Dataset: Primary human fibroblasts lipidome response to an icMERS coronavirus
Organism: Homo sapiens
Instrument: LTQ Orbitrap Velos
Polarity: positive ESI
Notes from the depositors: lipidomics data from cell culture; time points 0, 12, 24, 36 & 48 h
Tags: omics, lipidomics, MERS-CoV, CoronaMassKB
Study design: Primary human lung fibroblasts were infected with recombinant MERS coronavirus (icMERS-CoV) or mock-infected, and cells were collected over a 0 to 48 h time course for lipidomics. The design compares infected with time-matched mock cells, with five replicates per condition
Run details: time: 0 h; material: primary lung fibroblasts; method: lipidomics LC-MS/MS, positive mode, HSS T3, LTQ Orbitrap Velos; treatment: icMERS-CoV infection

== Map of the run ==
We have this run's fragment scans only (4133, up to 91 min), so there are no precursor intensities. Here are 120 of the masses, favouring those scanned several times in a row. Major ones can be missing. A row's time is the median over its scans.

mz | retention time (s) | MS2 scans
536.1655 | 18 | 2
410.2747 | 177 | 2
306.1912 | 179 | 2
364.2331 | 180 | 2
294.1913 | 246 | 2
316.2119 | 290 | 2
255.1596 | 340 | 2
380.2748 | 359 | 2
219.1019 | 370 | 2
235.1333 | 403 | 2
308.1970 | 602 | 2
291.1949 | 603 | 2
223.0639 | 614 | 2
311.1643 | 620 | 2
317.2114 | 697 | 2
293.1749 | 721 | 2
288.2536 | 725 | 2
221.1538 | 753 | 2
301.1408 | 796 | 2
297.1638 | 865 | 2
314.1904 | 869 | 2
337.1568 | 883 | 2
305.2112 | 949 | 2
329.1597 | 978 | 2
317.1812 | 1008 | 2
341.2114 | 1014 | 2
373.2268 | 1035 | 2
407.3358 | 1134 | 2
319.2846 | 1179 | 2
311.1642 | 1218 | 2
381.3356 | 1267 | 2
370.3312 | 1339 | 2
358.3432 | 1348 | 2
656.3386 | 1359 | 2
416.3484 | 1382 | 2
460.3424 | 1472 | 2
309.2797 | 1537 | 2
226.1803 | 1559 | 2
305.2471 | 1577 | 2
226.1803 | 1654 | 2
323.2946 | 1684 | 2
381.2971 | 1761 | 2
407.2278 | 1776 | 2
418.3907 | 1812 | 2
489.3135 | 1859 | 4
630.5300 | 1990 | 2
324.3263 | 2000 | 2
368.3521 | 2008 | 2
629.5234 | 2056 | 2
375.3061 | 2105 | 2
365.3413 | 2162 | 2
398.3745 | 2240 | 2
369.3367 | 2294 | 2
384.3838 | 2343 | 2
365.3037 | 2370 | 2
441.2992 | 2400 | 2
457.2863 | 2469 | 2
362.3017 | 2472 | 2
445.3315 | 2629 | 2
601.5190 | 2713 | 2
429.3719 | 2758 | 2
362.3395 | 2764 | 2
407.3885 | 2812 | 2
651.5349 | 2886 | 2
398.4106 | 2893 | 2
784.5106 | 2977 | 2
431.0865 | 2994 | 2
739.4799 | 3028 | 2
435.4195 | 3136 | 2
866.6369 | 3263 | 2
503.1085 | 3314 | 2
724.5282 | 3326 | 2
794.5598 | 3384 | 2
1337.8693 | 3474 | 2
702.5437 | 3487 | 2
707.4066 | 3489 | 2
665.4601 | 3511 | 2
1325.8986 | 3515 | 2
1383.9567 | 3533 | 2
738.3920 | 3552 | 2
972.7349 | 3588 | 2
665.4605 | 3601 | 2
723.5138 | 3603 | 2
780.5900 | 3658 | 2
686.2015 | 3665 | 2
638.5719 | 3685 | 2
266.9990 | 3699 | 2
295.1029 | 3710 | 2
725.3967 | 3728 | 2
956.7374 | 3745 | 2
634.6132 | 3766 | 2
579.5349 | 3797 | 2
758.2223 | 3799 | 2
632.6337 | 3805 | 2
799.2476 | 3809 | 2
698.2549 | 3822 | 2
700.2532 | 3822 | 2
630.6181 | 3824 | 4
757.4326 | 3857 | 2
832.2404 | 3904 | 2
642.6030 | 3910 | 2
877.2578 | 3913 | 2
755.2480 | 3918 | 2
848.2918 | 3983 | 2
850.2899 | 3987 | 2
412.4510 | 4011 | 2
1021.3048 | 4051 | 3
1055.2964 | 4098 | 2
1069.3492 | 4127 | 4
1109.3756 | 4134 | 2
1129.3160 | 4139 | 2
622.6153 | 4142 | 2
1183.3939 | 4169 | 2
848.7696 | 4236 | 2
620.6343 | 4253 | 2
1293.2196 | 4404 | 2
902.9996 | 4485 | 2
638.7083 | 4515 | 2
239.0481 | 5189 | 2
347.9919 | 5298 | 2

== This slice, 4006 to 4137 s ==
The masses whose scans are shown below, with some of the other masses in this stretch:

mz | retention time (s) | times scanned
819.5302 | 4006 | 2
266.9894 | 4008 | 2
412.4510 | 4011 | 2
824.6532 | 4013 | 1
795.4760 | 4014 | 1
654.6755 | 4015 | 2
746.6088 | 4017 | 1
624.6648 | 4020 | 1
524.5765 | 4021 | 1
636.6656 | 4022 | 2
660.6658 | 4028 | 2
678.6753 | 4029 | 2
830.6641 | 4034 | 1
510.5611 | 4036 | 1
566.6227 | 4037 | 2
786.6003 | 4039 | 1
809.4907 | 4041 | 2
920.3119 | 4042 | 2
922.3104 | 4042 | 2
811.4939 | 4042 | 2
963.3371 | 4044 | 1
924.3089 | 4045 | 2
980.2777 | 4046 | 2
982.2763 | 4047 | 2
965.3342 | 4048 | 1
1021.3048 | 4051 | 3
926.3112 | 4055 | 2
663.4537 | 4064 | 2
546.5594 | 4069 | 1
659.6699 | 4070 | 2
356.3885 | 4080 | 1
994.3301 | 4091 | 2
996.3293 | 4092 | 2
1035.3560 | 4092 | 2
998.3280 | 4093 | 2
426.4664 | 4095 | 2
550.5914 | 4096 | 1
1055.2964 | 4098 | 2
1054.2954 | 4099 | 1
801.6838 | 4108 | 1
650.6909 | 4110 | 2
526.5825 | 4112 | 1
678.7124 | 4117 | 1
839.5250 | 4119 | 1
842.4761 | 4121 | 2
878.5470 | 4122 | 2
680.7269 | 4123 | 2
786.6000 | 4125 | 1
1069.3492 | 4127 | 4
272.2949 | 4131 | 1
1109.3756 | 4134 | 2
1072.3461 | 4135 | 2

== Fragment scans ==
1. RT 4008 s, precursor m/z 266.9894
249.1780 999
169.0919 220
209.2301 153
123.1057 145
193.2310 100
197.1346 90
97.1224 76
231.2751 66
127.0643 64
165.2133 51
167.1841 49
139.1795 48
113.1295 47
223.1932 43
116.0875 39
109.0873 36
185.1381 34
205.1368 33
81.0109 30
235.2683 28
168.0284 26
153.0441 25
Reads as inorganic or metal-containing ion. A better scan would help confirm this. Confidence 0.78.

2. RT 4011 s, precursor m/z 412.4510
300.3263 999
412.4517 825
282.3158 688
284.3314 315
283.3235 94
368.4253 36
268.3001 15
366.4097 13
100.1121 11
Ion C27H58NO+, likely [M]+ of C27H58NO; structure open. Confidence 0.92. Likely class: Organonitrogen compounds.
Peak assignments: 282.3158 C19H40N+ (loss of C8H18O); 284.3314 C19H42N+ (loss of C8H16O); 300.3263 C19H42NO+ (loss of C8H16); 412.4517 precursor

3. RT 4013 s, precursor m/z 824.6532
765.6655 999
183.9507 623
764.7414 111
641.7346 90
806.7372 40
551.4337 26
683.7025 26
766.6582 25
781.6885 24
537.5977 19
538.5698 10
Ion formula probably C48H91NO7P+.

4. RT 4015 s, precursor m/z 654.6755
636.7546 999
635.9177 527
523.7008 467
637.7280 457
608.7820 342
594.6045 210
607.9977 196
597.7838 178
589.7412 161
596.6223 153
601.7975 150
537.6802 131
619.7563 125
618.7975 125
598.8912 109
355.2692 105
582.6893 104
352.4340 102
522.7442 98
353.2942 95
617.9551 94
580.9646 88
Reads as inorganic or metal-containing ion. Confidence 0.65.

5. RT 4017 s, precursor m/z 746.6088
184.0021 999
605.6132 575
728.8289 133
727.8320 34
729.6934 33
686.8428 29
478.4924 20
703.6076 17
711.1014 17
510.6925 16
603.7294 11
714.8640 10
Formula candidates: C42H85NO7P+, score 0.21. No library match.

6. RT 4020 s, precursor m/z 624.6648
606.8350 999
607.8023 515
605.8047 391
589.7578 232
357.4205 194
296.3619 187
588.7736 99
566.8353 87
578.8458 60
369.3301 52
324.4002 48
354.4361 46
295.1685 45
Reads as inorganic or metal-containing ion. Confidence 0.80.

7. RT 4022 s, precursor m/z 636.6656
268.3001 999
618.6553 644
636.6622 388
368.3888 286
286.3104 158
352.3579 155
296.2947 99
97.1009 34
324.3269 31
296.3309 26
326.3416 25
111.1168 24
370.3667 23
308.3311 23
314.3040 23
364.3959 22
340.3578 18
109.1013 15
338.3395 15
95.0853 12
Level 3: related to Cer 42:0;O2, with -O (-15.9949 Da). 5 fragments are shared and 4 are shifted. So [M+H]+ of C42H85NO2. Treat the relationship as a lead only.
Peak assignments: 95.0853 C7H11+; 97.1009 C7H13+; 109.1013 C8H13+; 111.1168 C8H15+; 268.3001 C18H38N+; 286.3104 C18H40NO+; 296.3309 C20H42N+; 340.3578 C22H46NO+; 368.3888 C24H50NO+; 618.6553 C42H84NO+ (loss of H2O); 636.6622 precursor

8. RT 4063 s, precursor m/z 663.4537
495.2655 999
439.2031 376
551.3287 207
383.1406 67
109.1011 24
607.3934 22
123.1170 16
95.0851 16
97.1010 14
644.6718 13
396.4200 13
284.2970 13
Tris(2,4-di-tert-butylphenyl)phosphate, C42H63O4P, [M+H]+, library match (level 2). SMILES CC(C)(C)c1ccc(OP(=O)(Oc2ccc(C(C)(C)C)cc2C(C)(C)C)Oc2ccc(C(C)(C)C)cc2C(C)(C)C)c(C(C)(C)C)c1. Compound class: Organic phosphoric acids and derivatives.
Peak assignments: 383.1406 C22H24O4P+; 439.2031 C26H32O4P+; 495.2655 C30H40O4P+ (loss of C12H24); 551.3287 C34H48O4P+ (loss of C8H16); 607.3934 C38H56O4P+ (loss of C4H8)

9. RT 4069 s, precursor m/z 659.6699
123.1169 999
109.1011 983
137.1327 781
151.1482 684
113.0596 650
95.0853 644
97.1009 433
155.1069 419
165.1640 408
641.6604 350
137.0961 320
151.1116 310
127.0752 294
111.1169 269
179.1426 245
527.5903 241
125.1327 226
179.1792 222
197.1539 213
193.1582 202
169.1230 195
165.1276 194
Ion formula probably C45H87O2+. This ion alone may not settle the call. Confidence 0.60.
Peak assignments: 95.0853 C7H11+; 97.1009 C7H13+; 109.1011 C8H13+; 111.1169 C8H15+; 113.0596 C6H9O2+; 123.1169 C9H15+; 125.1327 C9H17+; 127.0752 C7H11O2+; 137.0961 C9H13O+; 137.1327 C10H17+; 151.1116 C10H15O+; 151.1482 C11H19+; 155.1069 C9H15O2+; 165.1276 C11H17O+; 165.1640 C12H21+; 169.1230 C10H17O2+; 179.1426 C12H19O+; 179.1792 C13H23+; 193.1582 C13H21O+; 197.1539 C12H21O2+; 641.6604 C45H85O+ (loss of H2O)

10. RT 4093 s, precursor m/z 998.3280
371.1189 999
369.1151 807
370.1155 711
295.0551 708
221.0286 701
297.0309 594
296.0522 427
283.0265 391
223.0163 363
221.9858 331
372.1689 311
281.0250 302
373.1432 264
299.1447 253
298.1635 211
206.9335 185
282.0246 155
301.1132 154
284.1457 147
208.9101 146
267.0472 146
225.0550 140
Reads as siloxane background ion. A better scan would help confirm this. Confidence 0.93.

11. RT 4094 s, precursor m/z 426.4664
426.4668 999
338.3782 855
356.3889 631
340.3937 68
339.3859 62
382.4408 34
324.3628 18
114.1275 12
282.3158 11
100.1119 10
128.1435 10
Composition C28H60NO+; not identified further. Confidence 0.98. Likely class: Organonitrogen compounds.
Peak assignments: 338.3782 C23H48N+ (loss of C5H12O); 340.3937 C23H50N+ (loss of C5H10O); 356.3889 C23H50NO+ (loss of C5H10); 382.4408 C26H56N+ (loss of C2H4O); 426.4668 precursor

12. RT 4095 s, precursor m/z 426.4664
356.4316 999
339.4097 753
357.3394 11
Composition C28H60NO+; not identified further. A better scan would help confirm this. Some main peaks are unassigned, so the spectrum may be mixed.

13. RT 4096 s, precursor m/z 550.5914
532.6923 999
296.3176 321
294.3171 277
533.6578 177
Composition C37H76NO+; not identified further. A better scan would help confirm this.

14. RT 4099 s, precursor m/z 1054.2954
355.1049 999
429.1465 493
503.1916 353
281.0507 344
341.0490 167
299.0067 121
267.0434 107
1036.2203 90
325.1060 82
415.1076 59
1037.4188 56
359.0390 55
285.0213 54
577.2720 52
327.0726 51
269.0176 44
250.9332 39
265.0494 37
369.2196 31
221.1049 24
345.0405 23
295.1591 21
Reads as siloxane background ion. A better scan would help confirm this. Confidence 0.93.

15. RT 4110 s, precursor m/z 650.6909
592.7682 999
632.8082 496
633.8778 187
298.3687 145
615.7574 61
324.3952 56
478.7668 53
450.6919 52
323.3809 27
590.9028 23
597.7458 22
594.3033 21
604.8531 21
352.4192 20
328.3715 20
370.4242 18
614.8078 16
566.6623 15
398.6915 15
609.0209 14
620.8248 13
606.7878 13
Reads as inorganic or metal-containing ion. Confidence 0.65.

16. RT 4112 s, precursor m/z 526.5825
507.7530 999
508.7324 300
Reads as inorganic or metal-containing ion. A better scan would help confirm this. Confidence 0.78.

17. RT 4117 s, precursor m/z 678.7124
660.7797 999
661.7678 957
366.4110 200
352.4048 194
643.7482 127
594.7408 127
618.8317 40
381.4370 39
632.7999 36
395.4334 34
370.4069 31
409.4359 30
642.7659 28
Reads as inorganic or metal-containing ion. Confidence 0.80.

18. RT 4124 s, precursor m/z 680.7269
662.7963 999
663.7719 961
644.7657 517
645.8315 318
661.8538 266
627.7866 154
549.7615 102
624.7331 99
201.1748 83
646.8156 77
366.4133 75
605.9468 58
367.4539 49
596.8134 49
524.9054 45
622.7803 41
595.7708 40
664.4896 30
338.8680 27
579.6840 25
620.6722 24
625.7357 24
Reads as inorganic or metal-containing ion. Confidence 0.65.

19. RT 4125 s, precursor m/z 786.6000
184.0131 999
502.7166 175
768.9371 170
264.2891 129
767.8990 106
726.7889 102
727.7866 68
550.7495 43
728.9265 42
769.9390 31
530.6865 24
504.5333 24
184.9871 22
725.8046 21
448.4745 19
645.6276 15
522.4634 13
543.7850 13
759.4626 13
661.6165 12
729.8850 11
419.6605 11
Ion formula probably C44H85NO8P+. Confidence 0.86. Likely class: Glycerophospholipids.

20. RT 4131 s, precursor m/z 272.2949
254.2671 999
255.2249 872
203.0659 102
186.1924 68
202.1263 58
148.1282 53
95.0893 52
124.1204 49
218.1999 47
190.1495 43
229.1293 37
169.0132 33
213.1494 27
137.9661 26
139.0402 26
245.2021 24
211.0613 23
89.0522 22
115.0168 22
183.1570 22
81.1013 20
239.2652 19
Ion formula probably C17H38NO+. A better scan would help confirm this. Some main peaks are unassigned, so the spectrum may be mixed.

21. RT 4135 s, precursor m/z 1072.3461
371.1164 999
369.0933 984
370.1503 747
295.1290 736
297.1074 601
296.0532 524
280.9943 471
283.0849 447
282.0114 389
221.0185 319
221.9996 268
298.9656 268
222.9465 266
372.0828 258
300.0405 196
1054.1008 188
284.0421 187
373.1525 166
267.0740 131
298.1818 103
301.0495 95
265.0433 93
Reads as siloxane background ion. A better scan would help confirm this. Confidence 0.93.

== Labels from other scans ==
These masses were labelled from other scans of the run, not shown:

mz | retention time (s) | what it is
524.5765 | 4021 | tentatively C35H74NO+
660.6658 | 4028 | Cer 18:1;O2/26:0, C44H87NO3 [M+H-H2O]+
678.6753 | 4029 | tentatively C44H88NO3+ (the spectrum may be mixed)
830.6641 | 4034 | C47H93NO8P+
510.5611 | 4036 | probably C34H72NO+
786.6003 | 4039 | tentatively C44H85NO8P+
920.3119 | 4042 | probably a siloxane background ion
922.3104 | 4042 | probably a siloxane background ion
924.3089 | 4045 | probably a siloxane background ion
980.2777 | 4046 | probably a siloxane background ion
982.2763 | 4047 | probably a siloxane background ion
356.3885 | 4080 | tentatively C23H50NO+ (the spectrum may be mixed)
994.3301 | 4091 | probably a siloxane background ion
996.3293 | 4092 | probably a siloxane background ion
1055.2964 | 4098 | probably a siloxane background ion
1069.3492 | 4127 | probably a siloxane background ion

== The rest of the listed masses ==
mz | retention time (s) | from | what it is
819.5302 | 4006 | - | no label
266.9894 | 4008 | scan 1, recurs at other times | probably an inorganic or metal-containing ion (perhaps background, or a peak's tail)
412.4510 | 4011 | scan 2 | probably C27H58NO [M]+
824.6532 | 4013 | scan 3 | tentatively C48H91NO7P+
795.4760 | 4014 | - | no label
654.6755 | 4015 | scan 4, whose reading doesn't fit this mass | no label
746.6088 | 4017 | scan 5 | no label
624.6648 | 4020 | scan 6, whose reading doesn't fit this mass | no label
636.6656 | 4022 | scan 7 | probably C42H85NO2 [M+H]+
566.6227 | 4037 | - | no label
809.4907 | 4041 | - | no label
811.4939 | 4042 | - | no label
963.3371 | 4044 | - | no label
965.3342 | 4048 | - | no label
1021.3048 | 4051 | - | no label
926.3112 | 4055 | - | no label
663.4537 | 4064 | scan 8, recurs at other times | putatively Tris(2,4-di-tert-butylphenyl)phosphate, C42H63O4P [M+H]+, usually a lab contaminant (perhaps background, or a peak's tail)
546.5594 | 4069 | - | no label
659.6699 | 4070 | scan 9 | tentatively C45H87O2+
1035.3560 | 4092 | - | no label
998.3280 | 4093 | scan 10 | probably a siloxane background ion
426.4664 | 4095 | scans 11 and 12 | C28H60NO+
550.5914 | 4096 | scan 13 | probably C37H76NO+
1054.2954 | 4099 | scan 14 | probably a siloxane background ion
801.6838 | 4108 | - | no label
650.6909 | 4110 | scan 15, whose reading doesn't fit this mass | no label
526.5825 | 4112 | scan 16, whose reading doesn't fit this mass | no label
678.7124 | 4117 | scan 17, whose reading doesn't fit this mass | no label
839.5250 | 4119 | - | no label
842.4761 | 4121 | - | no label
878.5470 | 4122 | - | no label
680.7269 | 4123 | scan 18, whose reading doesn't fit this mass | no label
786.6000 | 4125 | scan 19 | tentatively C44H85NO8P+
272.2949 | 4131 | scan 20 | tentatively C17H38NO+ (the spectrum may be mixed)
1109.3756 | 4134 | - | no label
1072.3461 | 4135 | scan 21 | probably a siloxane background ion